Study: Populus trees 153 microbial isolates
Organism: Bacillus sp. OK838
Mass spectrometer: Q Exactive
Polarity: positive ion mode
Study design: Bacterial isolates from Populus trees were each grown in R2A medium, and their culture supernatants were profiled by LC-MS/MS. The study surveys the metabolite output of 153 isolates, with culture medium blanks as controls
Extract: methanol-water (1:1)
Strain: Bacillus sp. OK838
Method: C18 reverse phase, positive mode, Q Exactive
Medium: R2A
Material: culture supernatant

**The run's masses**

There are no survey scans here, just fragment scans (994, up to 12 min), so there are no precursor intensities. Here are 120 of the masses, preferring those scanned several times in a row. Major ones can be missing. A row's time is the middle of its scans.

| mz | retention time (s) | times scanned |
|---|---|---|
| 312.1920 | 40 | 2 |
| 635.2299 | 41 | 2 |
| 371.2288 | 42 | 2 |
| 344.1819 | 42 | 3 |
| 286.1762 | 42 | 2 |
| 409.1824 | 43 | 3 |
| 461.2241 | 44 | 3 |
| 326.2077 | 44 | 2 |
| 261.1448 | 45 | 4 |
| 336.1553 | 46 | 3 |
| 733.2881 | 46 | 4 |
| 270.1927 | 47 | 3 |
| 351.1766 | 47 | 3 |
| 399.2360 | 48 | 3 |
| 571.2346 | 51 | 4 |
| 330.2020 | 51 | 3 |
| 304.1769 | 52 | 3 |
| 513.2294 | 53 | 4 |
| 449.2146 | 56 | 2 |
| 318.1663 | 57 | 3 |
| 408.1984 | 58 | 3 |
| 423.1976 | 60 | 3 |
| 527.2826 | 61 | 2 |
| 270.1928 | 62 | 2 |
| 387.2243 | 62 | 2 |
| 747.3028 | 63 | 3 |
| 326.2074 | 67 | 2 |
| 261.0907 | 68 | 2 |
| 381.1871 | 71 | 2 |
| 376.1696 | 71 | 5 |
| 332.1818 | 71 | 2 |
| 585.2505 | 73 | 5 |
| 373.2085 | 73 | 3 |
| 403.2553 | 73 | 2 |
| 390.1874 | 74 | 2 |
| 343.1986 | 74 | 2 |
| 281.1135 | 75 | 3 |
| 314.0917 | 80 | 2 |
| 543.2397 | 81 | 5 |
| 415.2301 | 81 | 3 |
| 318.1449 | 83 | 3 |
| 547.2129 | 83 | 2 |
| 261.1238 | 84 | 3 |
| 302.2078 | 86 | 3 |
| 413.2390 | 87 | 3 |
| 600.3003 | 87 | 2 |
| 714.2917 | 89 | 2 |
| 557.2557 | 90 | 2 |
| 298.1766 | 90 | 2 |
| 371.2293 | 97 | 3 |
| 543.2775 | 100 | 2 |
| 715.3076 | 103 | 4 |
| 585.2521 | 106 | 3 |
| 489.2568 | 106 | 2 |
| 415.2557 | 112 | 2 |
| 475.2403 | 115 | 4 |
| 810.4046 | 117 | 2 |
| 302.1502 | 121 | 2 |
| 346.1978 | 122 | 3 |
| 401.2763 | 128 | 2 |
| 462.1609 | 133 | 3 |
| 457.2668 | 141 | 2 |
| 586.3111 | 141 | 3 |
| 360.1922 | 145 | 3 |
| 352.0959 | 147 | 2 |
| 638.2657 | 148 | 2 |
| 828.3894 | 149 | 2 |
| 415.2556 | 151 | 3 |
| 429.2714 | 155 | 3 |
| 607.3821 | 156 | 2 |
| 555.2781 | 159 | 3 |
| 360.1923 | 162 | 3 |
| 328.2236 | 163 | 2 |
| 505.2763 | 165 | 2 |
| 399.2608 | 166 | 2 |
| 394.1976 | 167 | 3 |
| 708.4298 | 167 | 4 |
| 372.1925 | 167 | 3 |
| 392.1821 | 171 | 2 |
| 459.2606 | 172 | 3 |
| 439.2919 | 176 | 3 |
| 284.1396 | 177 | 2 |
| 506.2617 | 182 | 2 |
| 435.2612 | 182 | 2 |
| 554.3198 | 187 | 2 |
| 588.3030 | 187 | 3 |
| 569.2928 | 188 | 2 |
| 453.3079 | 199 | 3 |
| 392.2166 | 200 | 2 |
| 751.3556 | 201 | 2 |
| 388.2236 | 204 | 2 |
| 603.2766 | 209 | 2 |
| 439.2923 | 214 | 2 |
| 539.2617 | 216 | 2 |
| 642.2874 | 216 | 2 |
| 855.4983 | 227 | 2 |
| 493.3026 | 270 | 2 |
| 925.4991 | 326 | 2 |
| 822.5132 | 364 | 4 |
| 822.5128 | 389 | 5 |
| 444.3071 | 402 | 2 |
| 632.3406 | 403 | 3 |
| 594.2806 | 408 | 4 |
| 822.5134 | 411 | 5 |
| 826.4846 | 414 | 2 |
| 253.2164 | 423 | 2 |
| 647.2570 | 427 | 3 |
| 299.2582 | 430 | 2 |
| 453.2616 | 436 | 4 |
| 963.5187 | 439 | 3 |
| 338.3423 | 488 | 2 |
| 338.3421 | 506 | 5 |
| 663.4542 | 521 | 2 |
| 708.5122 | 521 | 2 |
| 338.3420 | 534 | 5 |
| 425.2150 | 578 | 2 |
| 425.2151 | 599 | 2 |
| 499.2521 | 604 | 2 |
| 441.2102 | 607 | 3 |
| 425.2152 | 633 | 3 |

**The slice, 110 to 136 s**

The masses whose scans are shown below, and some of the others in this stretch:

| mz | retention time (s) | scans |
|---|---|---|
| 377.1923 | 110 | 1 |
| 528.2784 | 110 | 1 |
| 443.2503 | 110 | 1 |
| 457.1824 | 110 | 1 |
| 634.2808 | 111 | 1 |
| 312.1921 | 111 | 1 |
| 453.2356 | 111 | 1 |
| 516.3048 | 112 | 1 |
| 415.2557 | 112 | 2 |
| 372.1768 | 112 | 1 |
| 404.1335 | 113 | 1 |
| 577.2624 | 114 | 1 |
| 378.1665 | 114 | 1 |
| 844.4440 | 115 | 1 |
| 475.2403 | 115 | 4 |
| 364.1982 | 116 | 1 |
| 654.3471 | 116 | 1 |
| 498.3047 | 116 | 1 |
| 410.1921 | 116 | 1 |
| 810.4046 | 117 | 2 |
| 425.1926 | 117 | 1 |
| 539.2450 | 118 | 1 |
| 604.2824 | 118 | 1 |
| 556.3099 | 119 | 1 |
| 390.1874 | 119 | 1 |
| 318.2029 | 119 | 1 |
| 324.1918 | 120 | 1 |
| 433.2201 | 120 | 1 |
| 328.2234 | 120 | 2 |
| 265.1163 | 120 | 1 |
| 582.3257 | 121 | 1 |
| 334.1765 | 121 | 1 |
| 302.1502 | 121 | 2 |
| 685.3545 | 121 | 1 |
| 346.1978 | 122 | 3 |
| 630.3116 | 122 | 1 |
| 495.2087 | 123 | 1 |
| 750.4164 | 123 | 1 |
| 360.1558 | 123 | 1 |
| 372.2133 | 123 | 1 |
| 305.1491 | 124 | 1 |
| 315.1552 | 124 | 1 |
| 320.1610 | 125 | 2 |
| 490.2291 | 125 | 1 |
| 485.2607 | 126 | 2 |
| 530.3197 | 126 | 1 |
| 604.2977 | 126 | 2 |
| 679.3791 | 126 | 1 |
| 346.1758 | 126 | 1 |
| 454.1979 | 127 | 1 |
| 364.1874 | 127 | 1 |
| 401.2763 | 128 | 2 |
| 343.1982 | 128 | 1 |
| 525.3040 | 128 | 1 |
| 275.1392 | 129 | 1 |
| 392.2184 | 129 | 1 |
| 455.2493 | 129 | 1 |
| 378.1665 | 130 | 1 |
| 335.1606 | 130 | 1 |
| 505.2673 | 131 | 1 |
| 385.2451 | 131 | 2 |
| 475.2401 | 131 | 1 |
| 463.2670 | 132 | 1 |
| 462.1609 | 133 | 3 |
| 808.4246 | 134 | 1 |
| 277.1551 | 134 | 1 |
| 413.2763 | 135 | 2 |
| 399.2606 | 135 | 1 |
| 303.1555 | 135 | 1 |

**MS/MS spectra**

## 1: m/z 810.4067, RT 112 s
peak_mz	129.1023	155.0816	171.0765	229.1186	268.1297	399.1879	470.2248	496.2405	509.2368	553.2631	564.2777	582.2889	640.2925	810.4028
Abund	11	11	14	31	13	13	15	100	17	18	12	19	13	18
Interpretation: Low-mass fragments fit 171.0765 C7H11N2O3+, 155.0816 C7H11N2O2+.

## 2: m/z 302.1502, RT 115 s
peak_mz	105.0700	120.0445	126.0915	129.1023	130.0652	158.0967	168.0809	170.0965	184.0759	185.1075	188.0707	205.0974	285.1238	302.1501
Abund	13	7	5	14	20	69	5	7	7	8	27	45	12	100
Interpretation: Likely formula C16H19N3O3 ([M+H]+, ion C16H20N3O3+).
Peak assignments:
- 302.1501 precursor
- 285.1238 C16H17N2O3+
- 205.0974 C11H13N2O2+
- 188.0707 C11H10NO2+
- 185.1075 C12H13N2+
- 184.0759 C12H10NO+
- 170.0965 C12H12N+
- 168.0809 C12H10N+
- 158.0967 C11H12N+
- 130.0652 C9H8N+
- 126.0915 C7H12NO+
- 120.0445 C7H6NO+
- 105.0700 C8H9+
Chance of each structure for C16H19N3O3 [M+H]+:
- CC(NC(=O)C1Cc2c([nH]c3ccccc23)C(C)N1)C(=O)O (in silico) (0.07)
- prolyltryptophan, O=C(O)C(Cc1c[nH]c2ccccc12)NC(=O)C1CCCN1 (0.06)
- none of these (0.87)

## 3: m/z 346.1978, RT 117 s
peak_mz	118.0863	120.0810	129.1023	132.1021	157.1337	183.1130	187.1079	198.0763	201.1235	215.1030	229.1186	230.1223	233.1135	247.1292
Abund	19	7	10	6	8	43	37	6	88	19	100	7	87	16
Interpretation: Likely formula C15H27N3O6 ([M+H]+, ion C15H28N3O6+).
Peak assignments:
- 247.1292 C10H19N2O5+
- 233.1135 C9H17N2O5+
- 229.1186 C10H17N2O4+
- 215.1030 C9H15N2O4+
- 201.1235 C9H17N2O3+
- 198.0763 C9H12NO4+
- 187.1079 C8H15N2O3+
- 183.1130 C9H15N2O2+
- 157.1337 C8H17N2O+
- 132.1021 C6H14NO2+
- 118.0863 C5H12NO2+

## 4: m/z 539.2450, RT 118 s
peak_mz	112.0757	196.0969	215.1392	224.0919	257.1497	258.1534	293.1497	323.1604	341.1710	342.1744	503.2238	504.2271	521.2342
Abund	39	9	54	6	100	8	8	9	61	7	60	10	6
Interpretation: Likely formula C22H38N2O13 ([M+H]+, ion C22H39N2O13+).
Peak assignments:
- 521.2342 C22H37N2O12+
- 503.2238 C22H35N2O11+
- 341.1710 C16H25N2O6+
- 293.1497 C15H21N2O4+
- 257.1497 C12H21N2O4+
- 224.0919 C11H14NO4+
- 215.1392 C10H19N2O3+
- 196.0969 C10H14NO3+
- 112.0757 C6H10NO+

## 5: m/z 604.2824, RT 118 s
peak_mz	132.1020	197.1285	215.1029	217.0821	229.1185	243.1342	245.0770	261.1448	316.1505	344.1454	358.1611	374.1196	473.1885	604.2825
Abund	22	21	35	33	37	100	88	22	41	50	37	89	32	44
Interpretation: Likely formula C25H41N5O12 ([M+H]+, ion C25H42N5O12+). Class: Carboxylic acids and derivatives.
Peak assignments:
- 604.2825 precursor
- 473.1885 C19H29N4O10+
- 374.1196 C14H20N3O9+
- 358.1611 C15H24N3O7+
- 344.1454 C14H22N3O7+
- 316.1505 C13H22N3O6+
- 261.1448 C11H21N2O5+
- 245.0770 C9H13N2O6+
- 243.1342 C11H19N2O4+
- 229.1185 C10H17N2O4+
- 217.0821 C8H13N2O5+
- 215.1029 C9H15N2O4+
- 197.1285 C10H17N2O2+
- 132.1020 C6H14NO2+

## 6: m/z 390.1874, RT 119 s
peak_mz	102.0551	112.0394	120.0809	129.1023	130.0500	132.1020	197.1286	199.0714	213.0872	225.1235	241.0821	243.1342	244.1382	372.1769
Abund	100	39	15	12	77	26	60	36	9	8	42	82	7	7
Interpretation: Likely formula C16H27N3O8 ([M+H]+, ion C16H28N3O8+).
Peak assignments:
- 372.1769 C16H26N3O7+
- 243.1342 C11H19N2O4+
- 241.0821 C10H13N2O5+
- 225.1235 C11H17N2O3+
- 213.0872 C9H13N2O4+
- 199.0714 C8H11N2O4+
- 197.1286 C10H17N2O2+
- 132.1020 C6H14NO2+
- 130.0500 C5H8NO3+
- 112.0394 C5H6NO2+
- 102.0551 C4H8NO2+

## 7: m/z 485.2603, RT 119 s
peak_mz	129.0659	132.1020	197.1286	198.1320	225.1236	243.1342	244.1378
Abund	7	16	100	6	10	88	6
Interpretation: Composition C22H37N4O8+; not identified further.
Peak assignments:
- 243.1342 C11H19N2O4+
- 225.1236 C11H17N2O3+
- 197.1286 C10H17N2O2+
- 132.1020 C6H14NO2+
- 129.0659 C5H9N2O2+

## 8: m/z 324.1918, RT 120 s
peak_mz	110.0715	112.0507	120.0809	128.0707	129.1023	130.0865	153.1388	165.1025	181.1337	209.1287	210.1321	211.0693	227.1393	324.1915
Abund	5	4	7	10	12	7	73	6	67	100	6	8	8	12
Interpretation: Likely formula C16H25N3O4 ([M+H]+, ion C16H26N3O4+). Class: Carboxylic acids and derivatives.
Peak assignments:
- 324.1915 precursor
- 227.1393 C11H19N2O3+
- 209.1287 C11H17N2O2+
- 181.1337 C10H17N2O+
- 165.1025 C9H13N2O+
- 153.1388 C9H17N2+
- 130.0865 C6H12NO2+
- 128.0707 C6H10NO2+
- 112.0507 C4H6N3O+
- 110.0715 C5H8N3+

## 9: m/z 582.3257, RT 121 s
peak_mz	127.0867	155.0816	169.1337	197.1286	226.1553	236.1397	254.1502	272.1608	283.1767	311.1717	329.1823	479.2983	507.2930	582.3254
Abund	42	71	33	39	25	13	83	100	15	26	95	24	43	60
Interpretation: Likely formula C26H43N7O8 ([M+H]+, ion C26H44N7O8+). Class: Polypeptides.
Peak assignments:
- 582.3254 precursor
- 507.2930 C24H39N6O6+
- 479.2983 C23H39N6O5+
- 329.1823 C14H25N4O5+
- 311.1717 C14H23N4O4+
- 283.1767 C13H23N4O3+
- 272.1608 C12H22N3O4+
- 254.1502 C12H20N3O3+
- 236.1397 C12H18N3O2+
- 226.1553 C11H20N3O2+
- 197.1286 C10H17N2O2+
- 169.1337 C9H17N2O+
- 155.0816 C7H11N2O2+
- 127.0867 C6H11N2O+

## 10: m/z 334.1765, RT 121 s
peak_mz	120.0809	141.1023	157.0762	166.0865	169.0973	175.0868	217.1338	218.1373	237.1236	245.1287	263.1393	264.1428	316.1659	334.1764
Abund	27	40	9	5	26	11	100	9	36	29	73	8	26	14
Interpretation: Likely formula C17H23N3O4 ([M+H]+, ion C17H24N3O4+).
Peak assignments:
- 334.1764 precursor
- 316.1659 C17H22N3O3+
- 263.1393 C14H19N2O3+
- 245.1287 C14H17N2O2+
- 237.1236 C12H17N2O3+
- 217.1338 C13H17N2O+
- 175.0868 C10H11N2O+
- 169.0973 C8H13N2O2+
- 166.0865 C9H12NO2+
- 157.0762 C10H9N2+
- 141.1023 C7H13N2O+

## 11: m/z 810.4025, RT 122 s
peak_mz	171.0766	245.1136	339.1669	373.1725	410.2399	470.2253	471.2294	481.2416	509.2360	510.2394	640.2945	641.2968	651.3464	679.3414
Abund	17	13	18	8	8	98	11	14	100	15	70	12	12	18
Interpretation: Best ion formula, uncertain: C35H56N9O13+.
Peak assignments:
- 679.3414 C30H47N8O10+
- 245.1136 C10H17N2O5+
- 171.0766 C7H11N2O3+

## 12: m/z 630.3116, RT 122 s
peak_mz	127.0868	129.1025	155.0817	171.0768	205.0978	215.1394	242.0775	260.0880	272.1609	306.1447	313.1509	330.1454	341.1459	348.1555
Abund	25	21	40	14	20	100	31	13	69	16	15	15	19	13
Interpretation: Likely formula C26H43N7O11 ([M+H]+, ion C26H44N7O11+). Class: Polypeptides.
Peak assignments:
- 348.1555 C17H22N3O5+
- 313.1509 C13H21N4O5+
- 306.1447 C15H20N3O4+
- 272.1609 C12H22N3O4+
- 260.0880 C9H14N3O6+
- 242.0775 C9H12N3O5+
- 215.1394 C10H19N2O3+
- 205.0978 C11H13N2O2+
- 171.0768 C7H11N2O3+
- 155.0817 C7H11N2O2+
- 127.0868 C6H11N2O+

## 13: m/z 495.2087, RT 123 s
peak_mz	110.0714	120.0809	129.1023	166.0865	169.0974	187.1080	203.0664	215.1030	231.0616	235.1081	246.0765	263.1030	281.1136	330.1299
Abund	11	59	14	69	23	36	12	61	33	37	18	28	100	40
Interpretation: Likely formula C22H30N4O9 ([M+H]+, ion C22H31N4O9+). Class: Polypeptides.
Peak assignments:
- 330.1299 C13H20N3O7+
- 281.1136 C13H17N2O5+
- 263.1030 C13H15N2O4+
- 246.0765 C13H12NO4+
- 235.1081 C12H15N2O3+
- 231.0616 C8H11N2O6+
- 215.1030 C9H15N2O4+
- 203.0664 C7H11N2O5+
- 187.1080 C8H15N2O3+
- 169.0974 C8H13N2O2+
- 166.0865 C9H12NO2+
- 110.0714 C5H8N3+
Chance of each structure for C22H30N4O9 [M+H]+:
- CC(C)C(N)C(=O)NC(CC(=O)O)C(=O)NC(CC(=O)O)C(=O)NC(Cc1ccccc1)C(=O)O (in silico) (0.16)
- none of these (0.84)

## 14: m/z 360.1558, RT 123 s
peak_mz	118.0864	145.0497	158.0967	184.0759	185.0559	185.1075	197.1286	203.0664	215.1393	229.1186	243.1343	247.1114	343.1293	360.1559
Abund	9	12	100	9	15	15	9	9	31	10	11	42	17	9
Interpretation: Likely formula C18H21N3O5 ([M+H]+, ion C18H22N3O5+).
Peak assignments:
- 360.1559 precursor
- 343.1293 C18H19N2O5+
- 247.1114 C16H13N3+•
- 229.1186 C10H17N2O4+
- 203.0664 C7H11N2O5+
- 197.1286 C10H17N2O2+
- 185.1075 C12H13N2+
- 185.0559 C7H9N2O4+
- 184.0759 C12H10NO+
- 158.0967 C11H12N+
- 145.0497 C6H9O4+
- 118.0864 C5H12NO2+
Chance of each structure for C18H21N3O5 [M+H]+:
- CC1NC(C(=O)NC(CCC(=O)O)C(=O)O)Cc2c1[nH]c1ccccc21 (in silico) (0.17)
- none of these (0.83)

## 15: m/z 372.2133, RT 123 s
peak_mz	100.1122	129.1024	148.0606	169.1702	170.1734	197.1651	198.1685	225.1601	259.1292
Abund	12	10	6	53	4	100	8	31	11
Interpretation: Likely formula C17H29N3O6 ([M+H]+, ion C17H30N3O6+).
Peak assignments:
- 259.1292 C11H19N2O5+
- 225.1601 C12H21N2O2+
- 197.1651 C11H21N2O+
- 169.1702 C10H21N2+
- 148.0606 C5H10NO4+
- 100.1122 C6H14N+

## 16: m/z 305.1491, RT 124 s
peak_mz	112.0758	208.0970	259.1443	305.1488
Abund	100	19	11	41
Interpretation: Likely formula C16H20N2O4 ([M+H]+, ion C16H21N2O4+).
Peak assignments:
- 305.1488 precursor
- 259.1443 C15H19N2O2+
- 208.0970 C11H14NO3+
- 112.0758 C6H10NO+
Chance of each structure for C16H20N2O4 [M+H]+:
- CC(=O)N1CCCC1C(=O)NC(Cc1ccccc1)C(=O)O (0.23)
- CC(=O)NC(Cc1ccccc1)C(=O)N1CCCC1C(=O)O (0.04)
- none of these (0.73)

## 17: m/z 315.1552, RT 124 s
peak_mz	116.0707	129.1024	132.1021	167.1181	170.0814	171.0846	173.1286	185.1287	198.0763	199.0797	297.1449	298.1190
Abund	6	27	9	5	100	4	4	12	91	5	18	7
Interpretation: Likely formula C14H22N2O6 ([M+H]+, ion C14H23N2O6+).
Peak assignments:
- 297.1449 C14H21N2O5+
- 198.0763 C9H12NO4+
- 185.1287 C9H17N2O2+
- 173.1286 C8H17N2O2+
- 170.0814 C8H12NO3+
- 167.1181 C9H15N2O+
- 132.1021 C6H14NO2+
- 116.0707 C5H10NO2+
Chance of each structure for C14H22N2O6 [M+H]+:
- CC(C)C(NC(=O)C1CCCN1C(=O)CCC(=O)O)C(=O)O (in silico) (0.21)
- none of these (0.79)

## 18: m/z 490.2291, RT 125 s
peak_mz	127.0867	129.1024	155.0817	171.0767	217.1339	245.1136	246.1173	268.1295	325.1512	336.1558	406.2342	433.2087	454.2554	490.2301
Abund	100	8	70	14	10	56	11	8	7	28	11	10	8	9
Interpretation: Likely formula C23H31N5O7 ([M+H]+, ion C23H32N5O7+).
Peak assignments:
- 490.2301 precursor
- 433.2087 C21H29N4O6+
- 406.2342 C21H32N3O5+
- 336.1558 C16H22N3O5+
- 325.1512 C14H21N4O5+
- 268.1295 C12H18N3O4+
- 245.1136 C10H17N2O5+
- 217.1339 C13H17N2O+
- 171.0767 C7H11N2O3+
- 155.0817 C7H11N2O2+
- 127.0867 C6H11N2O+

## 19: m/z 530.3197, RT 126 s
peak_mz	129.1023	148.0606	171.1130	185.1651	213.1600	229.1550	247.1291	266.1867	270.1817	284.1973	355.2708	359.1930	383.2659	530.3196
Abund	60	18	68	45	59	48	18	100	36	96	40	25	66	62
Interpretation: Low-mass fragments fit 171.1130 C8H15N2O2+, 148.0606 C5H10NO4+.

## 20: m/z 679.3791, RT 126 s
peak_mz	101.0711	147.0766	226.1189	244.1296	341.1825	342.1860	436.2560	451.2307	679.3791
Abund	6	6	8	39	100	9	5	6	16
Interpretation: Best ion formula, uncertain: C31H51N8O9+.
Peak assignments:
- 679.3791 precursor
- 451.2307 C20H31N6O6+
- 244.1296 C10H18N3O4+
- 226.1189 C10H16N3O3+
- 147.0766 C5H11N2O3+
- 101.0711 C4H9N2O+

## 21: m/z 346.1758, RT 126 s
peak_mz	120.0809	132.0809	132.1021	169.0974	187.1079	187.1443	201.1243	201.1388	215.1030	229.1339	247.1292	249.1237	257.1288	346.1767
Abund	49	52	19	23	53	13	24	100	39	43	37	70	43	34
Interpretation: Composition C18H24N3O4+; not identified further. This ion alone may not settle the call.
Peak assignments:
- 346.1767 precursor
- 257.1288 C15H17N2O2+
- 249.1237 C13H17N2O3+
- 229.1339 C14H17N2O+
- 215.1030 C9H15N2O4+
- 201.1388 C13H17N2+
- 201.1243 C9H17N2O3+
- 187.1443 C9H19N2O2+
- 187.1079 C8H15N2O3+
- 169.0974 C8H13N2O2+
- 132.1021 C6H14NO2+
- 132.0809 C9H10N+

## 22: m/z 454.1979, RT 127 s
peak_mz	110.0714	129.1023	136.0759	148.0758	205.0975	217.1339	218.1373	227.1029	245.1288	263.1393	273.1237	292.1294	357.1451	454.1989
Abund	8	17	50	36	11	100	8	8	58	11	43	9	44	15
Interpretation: Likely formula C24H27N3O6 ([M+H]+, ion C24H28N3O6+). Class: Carboxylic acids and derivatives.
Peak assignments:
- 454.1989 precursor
- 357.1451 C19H21N2O5+
- 292.1294 C14H18N3O4+
- 273.1237 C15H17N2O3+
- 263.1393 C14H19N2O3+
- 245.1288 C14H17N2O2+
- 227.1029 C10H15N2O4+
- 217.1339 C13H17N2O+
- 205.0975 C11H13N2O2+
- 148.0758 C9H10NO+
- 136.0759 C8H10NO+
- 110.0714 C5H8N3+

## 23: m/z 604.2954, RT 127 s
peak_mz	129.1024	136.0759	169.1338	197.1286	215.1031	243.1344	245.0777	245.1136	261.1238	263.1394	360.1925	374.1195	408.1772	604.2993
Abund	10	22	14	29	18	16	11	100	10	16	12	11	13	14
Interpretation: Likely formula C29H41N5O9 ([M+H]+, ion C29H42N5O9+).
Peak assignments:
- 604.2993 precursor
- 408.1772 C19H26N3O7+
- 374.1195 C14H20N3O9+
- 360.1925 C19H26N3O4+
- 263.1394 C14H19N2O3+
- 261.1238 C14H17N2O3+
- 245.1136 C10H17N2O5+
- 245.0777 C9H13N2O6+
- 243.1344 C11H19N2O4+
- 215.1031 C9H15N2O4+
- 197.1286 C10H17N2O2+
- 169.1338 C9H17N2O+
- 136.0759 C8H10NO+
Chance of each structure for C29H41N5O9 [M+H]+:
- CC(C)C(N)C(=O)N1CCCC1C(=O)NC(Cc1ccc(O)cc1)C(=O)N1CCCC1C(=O)NC(CCC(=O)O)C(=O)O (in silico) (0.22)
- none of these (0.78)

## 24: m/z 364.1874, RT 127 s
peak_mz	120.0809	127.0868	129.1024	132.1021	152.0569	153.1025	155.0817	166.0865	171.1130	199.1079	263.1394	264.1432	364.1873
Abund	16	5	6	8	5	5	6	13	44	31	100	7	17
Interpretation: [M+H]+ of C18H25N3O5; probably Thr-Pro-Phe, CC(O)C(N)C(=O)N1CCCC1C(=O)NC(Cc1ccccc1)C(=O)O or a near isomer. Class: Polypeptides.
Peak assignments:
- 364.1873 precursor
- 263.1394 C14H19N2O3+
- 199.1079 C9H15N2O3+
- 171.1130 C8H15N2O2+
- 166.0865 C9H12NO2+
- 155.0817 C7H11N2O2+
- 153.1025 C8H13N2O+
- 132.1021 C6H14NO2+
- 127.0868 C6H11N2O+

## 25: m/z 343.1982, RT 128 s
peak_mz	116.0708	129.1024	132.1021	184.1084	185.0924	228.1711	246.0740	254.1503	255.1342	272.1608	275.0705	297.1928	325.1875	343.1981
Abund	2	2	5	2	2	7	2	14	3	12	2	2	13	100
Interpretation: Best ion formula, uncertain: C15H27N4O5+.
Peak assignments:
- 343.1981 precursor
- 325.1875 C15H25N4O4+
- 297.1928 C14H25N4O3+
- 272.1608 C12H22N3O4+
- 255.1342 C12H19N2O4+
- 254.1503 C12H20N3O3+
- 228.1711 C11H22N3O2+
- 185.0924 C8H13N2O3+
- 184.1084 C8H14N3O2+
- 132.1021 C6H14NO2+
- 116.0708 C5H10NO2+

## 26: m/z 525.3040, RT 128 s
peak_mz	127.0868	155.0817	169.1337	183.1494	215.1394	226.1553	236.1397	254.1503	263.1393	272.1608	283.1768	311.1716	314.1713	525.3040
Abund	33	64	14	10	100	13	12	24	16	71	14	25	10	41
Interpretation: Likely formula C24H40N6O7 ([M+H]+, ion C24H41N6O7+).
Peak assignments:
- 525.3040 precursor
- 314.1713 C14H24N3O5+
- 311.1716 C14H23N4O4+
- 283.1768 C13H23N4O3+
- 272.1608 C12H22N3O4+
- 263.1393 C14H19N2O3+
- 254.1503 C12H20N3O3+
- 236.1397 C12H18N3O2+
- 226.1553 C11H20N3O2+
- 215.1394 C10H19N2O3+
- 183.1494 C10H19N2O+
- 169.1337 C9H17N2O+
- 155.0817 C7H11N2O2+
- 127.0868 C6H11N2O+
Chance of each structure for C24H40N6O7 [M+H]+:
- CC(C)C(NC(=O)C1CCCN1C(=O)CNC(=O)C(NC(=O)C1CCCN1C(=O)CN)C(C)C)C(=O)O (in silico) (0.21)
- none of these (0.79)

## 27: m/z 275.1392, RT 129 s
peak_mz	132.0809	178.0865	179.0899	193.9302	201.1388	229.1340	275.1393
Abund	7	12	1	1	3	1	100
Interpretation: Likely formula C15H18N2O3 ([M+H]+, ion C15H19N2O3+).
Peak assignments:
- 275.1393 precursor
- 229.1340 C14H17N2O+
- 201.1388 C13H17N2+
- 178.0865 C10H12NO2+
- 132.0809 C9H10N+
Chance of each structure for C15H18N2O3 [M+H]+:
- O=C(O)C1Cc2ccccc2CN1C(=O)C1CCCN1 (0.16)
- O=C(O)C1c2ccccc2CCN1C(=O)C1CCCN1 (0.05)
- O=C(O)C1CCCN1C(=O)C1Cc2ccccc2CN1 (0.03)
- none of these (0.76)

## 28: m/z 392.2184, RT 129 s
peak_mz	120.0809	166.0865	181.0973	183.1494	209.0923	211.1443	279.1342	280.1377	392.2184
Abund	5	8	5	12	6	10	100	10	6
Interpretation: [M+H]+ of C20H29N3O5; a weak lead is Ile-Pro-Tyr, CCC(C)C(N)C(=O)N1CCCC1C(=O)NC(Cc1ccc(O)cc1)C(=O)O or something close to it. Class: Carboxylic acids and derivatives.
Peak assignments:
- 392.2184 precursor
- 279.1342 C14H19N2O4+
- 211.1443 C11H19N2O2+
- 209.0923 C10H13N2O3+
- 183.1494 C10H19N2O+
- 181.0973 C9H13N2O2+
- 166.0865 C9H12NO2+
Chance of each structure for C20H29N3O5 [M+H]+:
- Ile-Pro-Tyr, CCC(C)C(N)C(=O)N1CCCC1C(=O)NC(Cc1ccc(O)cc1)C(=O)O (0.16)
- Leu-Pro-Tyr, CC(C)CC(N)C(=O)N1CCCC1C(=O)NC(Cc1ccc(O)cc1)C(=O)O (0.11)
- none of these (0.73)

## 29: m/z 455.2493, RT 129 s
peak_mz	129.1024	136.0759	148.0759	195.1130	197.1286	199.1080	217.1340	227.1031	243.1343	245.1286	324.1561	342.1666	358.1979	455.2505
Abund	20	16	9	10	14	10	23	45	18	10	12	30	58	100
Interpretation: Likely formula C21H34N4O7 ([M+H]+, ion C21H35N4O7+). Class: Polypeptides.
Peak assignments:
- 455.2505 precursor
- 358.1979 C16H28N3O6+
- 342.1666 C15H24N3O6+
- 324.1561 C15H22N3O5+
- 245.1286 C14H17N2O2+
- 243.1343 C11H19N2O4+
- 227.1031 C10H15N2O4+
- 217.1340 C13H17N2O+
- 199.1080 C9H15N2O3+
- 197.1286 C10H17N2O2+
- 195.1130 C10H15N2O2+
- 148.0759 C9H10NO+
- 136.0759 C8H10NO+

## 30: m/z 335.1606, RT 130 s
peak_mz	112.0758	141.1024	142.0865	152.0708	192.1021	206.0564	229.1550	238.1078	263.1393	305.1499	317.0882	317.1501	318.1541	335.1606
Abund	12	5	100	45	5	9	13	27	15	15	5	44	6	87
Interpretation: Likely formula C17H22N2O5 ([M+H]+, ion C17H23N2O5+). Class: Carboxylic acids and derivatives.
Peak assignments:
- 335.1606 precursor
- 317.1501 C17H21N2O4+
- 305.1499 C16H21N2O4+
- 263.1393 C14H19N2O3+
- 238.1078 C12H16NO4+
- 192.1021 C11H14NO2+
- 152.0708 C8H10NO2+
- 142.0865 C7H12NO2+
- 141.1024 C7H13N2O+
- 112.0758 C6H10NO+

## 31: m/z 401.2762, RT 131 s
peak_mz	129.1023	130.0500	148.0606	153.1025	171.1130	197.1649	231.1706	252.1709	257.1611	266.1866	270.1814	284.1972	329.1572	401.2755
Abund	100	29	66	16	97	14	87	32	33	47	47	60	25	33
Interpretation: Likely formula C19H36N4O5 ([M+H]+, ion C19H37N4O5+).
Peak assignments:
- 401.2755 precursor
- 284.1972 C14H26N3O3+
- 270.1814 C13H24N3O3+
- 266.1866 C14H24N3O2+
- 257.1611 C11H21N4O3+
- 252.1709 C13H22N3O2+
- 231.1706 C11H23N2O3+
- 197.1649 C11H21N2O+
- 171.1130 C8H15N2O2+
- 153.1025 C8H13N2O+
- 148.0606 C5H10NO4+
- 130.0500 C5H8NO3+

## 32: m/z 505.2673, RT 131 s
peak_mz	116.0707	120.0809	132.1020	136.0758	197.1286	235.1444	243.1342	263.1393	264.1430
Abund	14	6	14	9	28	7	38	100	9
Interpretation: Composition C25H37N4O7+; not identified further.
Peak assignments:
- 263.1393 C14H19N2O3+
- 243.1342 C11H19N2O4+
- 235.1444 C13H19N2O2+
- 197.1286 C10H17N2O2+
- 136.0758 C8H10NO+
- 132.1020 C6H14NO2+
- 116.0707 C5H10NO2+

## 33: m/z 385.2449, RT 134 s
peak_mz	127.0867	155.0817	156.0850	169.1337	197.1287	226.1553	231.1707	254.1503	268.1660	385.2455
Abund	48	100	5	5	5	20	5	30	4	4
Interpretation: Likely formula C18H32N4O5 ([M+H]+, ion C18H33N4O5+).
Peak assignments:
- 385.2455 precursor
- 268.1660 C13H22N3O3+
- 254.1503 C12H20N3O3+
- 231.1707 C11H23N2O3+
- 226.1553 C11H20N3O2+
- 197.1287 C10H17N2O2+
- 169.1337 C9H17N2O+
- 155.0817 C7H11N2O2+
- 127.0867 C6H11N2O+

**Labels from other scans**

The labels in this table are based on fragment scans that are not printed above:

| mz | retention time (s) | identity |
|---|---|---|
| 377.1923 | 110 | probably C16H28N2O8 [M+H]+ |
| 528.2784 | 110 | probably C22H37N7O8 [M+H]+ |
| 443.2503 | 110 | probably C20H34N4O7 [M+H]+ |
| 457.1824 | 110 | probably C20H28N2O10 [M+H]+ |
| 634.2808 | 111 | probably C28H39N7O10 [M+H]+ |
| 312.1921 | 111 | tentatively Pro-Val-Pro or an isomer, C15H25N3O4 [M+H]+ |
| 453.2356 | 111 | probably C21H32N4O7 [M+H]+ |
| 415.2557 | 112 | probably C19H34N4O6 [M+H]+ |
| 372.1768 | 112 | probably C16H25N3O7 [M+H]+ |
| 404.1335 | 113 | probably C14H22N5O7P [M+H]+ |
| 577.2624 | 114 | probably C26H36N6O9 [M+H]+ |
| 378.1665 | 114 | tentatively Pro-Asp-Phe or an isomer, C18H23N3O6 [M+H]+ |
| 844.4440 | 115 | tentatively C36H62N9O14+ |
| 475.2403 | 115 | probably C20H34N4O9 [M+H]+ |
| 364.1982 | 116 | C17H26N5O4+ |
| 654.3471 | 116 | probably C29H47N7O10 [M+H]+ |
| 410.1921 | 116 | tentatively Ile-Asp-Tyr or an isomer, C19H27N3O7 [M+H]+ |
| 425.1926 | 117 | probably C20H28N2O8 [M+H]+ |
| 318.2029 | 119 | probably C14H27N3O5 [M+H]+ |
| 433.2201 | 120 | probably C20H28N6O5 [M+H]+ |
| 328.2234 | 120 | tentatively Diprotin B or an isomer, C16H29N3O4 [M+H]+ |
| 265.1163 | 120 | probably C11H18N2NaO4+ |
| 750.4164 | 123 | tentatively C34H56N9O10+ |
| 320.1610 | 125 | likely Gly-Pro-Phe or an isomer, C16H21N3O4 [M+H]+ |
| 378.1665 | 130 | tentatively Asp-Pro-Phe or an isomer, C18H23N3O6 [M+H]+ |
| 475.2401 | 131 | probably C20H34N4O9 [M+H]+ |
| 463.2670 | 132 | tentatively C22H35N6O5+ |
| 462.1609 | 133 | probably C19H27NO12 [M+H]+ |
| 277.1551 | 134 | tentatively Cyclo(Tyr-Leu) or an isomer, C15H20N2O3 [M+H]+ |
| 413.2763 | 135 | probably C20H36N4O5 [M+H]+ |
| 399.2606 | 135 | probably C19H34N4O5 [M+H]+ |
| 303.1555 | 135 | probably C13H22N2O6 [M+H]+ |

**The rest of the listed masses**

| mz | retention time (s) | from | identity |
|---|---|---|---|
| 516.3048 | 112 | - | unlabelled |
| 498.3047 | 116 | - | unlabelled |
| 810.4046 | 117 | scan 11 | tentatively C35H56N9O13+ |
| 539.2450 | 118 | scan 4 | probably C22H38N2O13 [M+H]+ |
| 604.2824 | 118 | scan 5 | probably C25H41N5O12 [M+H]+ |
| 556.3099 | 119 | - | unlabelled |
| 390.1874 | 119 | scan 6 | probably C16H27N3O8 [M+H]+ |
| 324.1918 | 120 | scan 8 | probably C16H25N3O4 [M+H]+ |
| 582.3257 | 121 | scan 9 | probably C26H43N7O8 [M+H]+ |
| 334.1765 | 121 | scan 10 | probably C17H23N3O4 [M+H]+ |
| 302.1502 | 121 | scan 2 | probably C16H19N3O3 [M+H]+ |
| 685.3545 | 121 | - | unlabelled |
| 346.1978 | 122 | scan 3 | probably C15H27N3O6 [M+H]+ |
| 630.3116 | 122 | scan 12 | probably C26H43N7O11 [M+H]+ |
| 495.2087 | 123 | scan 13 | probably C22H30N4O9 [M+H]+ |
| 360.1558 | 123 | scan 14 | probably C18H21N3O5 [M+H]+ |
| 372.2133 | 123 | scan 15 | probably C17H29N3O6 [M+H]+ |
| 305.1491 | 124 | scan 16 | probably C16H20N2O4 [M+H]+ |
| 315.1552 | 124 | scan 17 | probably C14H22N2O6 [M+H]+ |
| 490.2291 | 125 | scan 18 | probably C23H31N5O7 [M+H]+ |
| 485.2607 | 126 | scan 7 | C22H37N4O8+ |
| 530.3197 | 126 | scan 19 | unlabelled |
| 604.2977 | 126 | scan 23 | probably C29H41N5O9 [M+H]+ |
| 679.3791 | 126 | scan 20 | tentatively C31H51N8O9+ |
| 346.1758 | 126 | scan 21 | probably C18H24N3O4+ |
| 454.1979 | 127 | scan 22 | probably C24H27N3O6 [M+H]+ |
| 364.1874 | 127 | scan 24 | likely Thr-Pro-Phe or an isomer, C18H25N3O5 [M+H]+ |
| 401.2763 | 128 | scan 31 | probably C19H36N4O5 [M+H]+ |
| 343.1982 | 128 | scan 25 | tentatively C15H27N4O5+ |
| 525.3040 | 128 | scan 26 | probably C24H40N6O7 [M+H]+ |
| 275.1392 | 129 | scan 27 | probably C15H18N2O3 [M+H]+ |
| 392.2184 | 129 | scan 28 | tentatively Ile-Pro-Tyr or an isomer, C20H29N3O5 [M+H]+ |
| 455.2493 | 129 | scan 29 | probably C21H34N4O7 [M+H]+ |
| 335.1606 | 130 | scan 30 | probably C17H22N2O5 [M+H]+ |
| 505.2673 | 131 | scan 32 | C25H37N4O7+ |
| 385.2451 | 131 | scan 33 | probably C18H32N4O5 [M+H]+ |
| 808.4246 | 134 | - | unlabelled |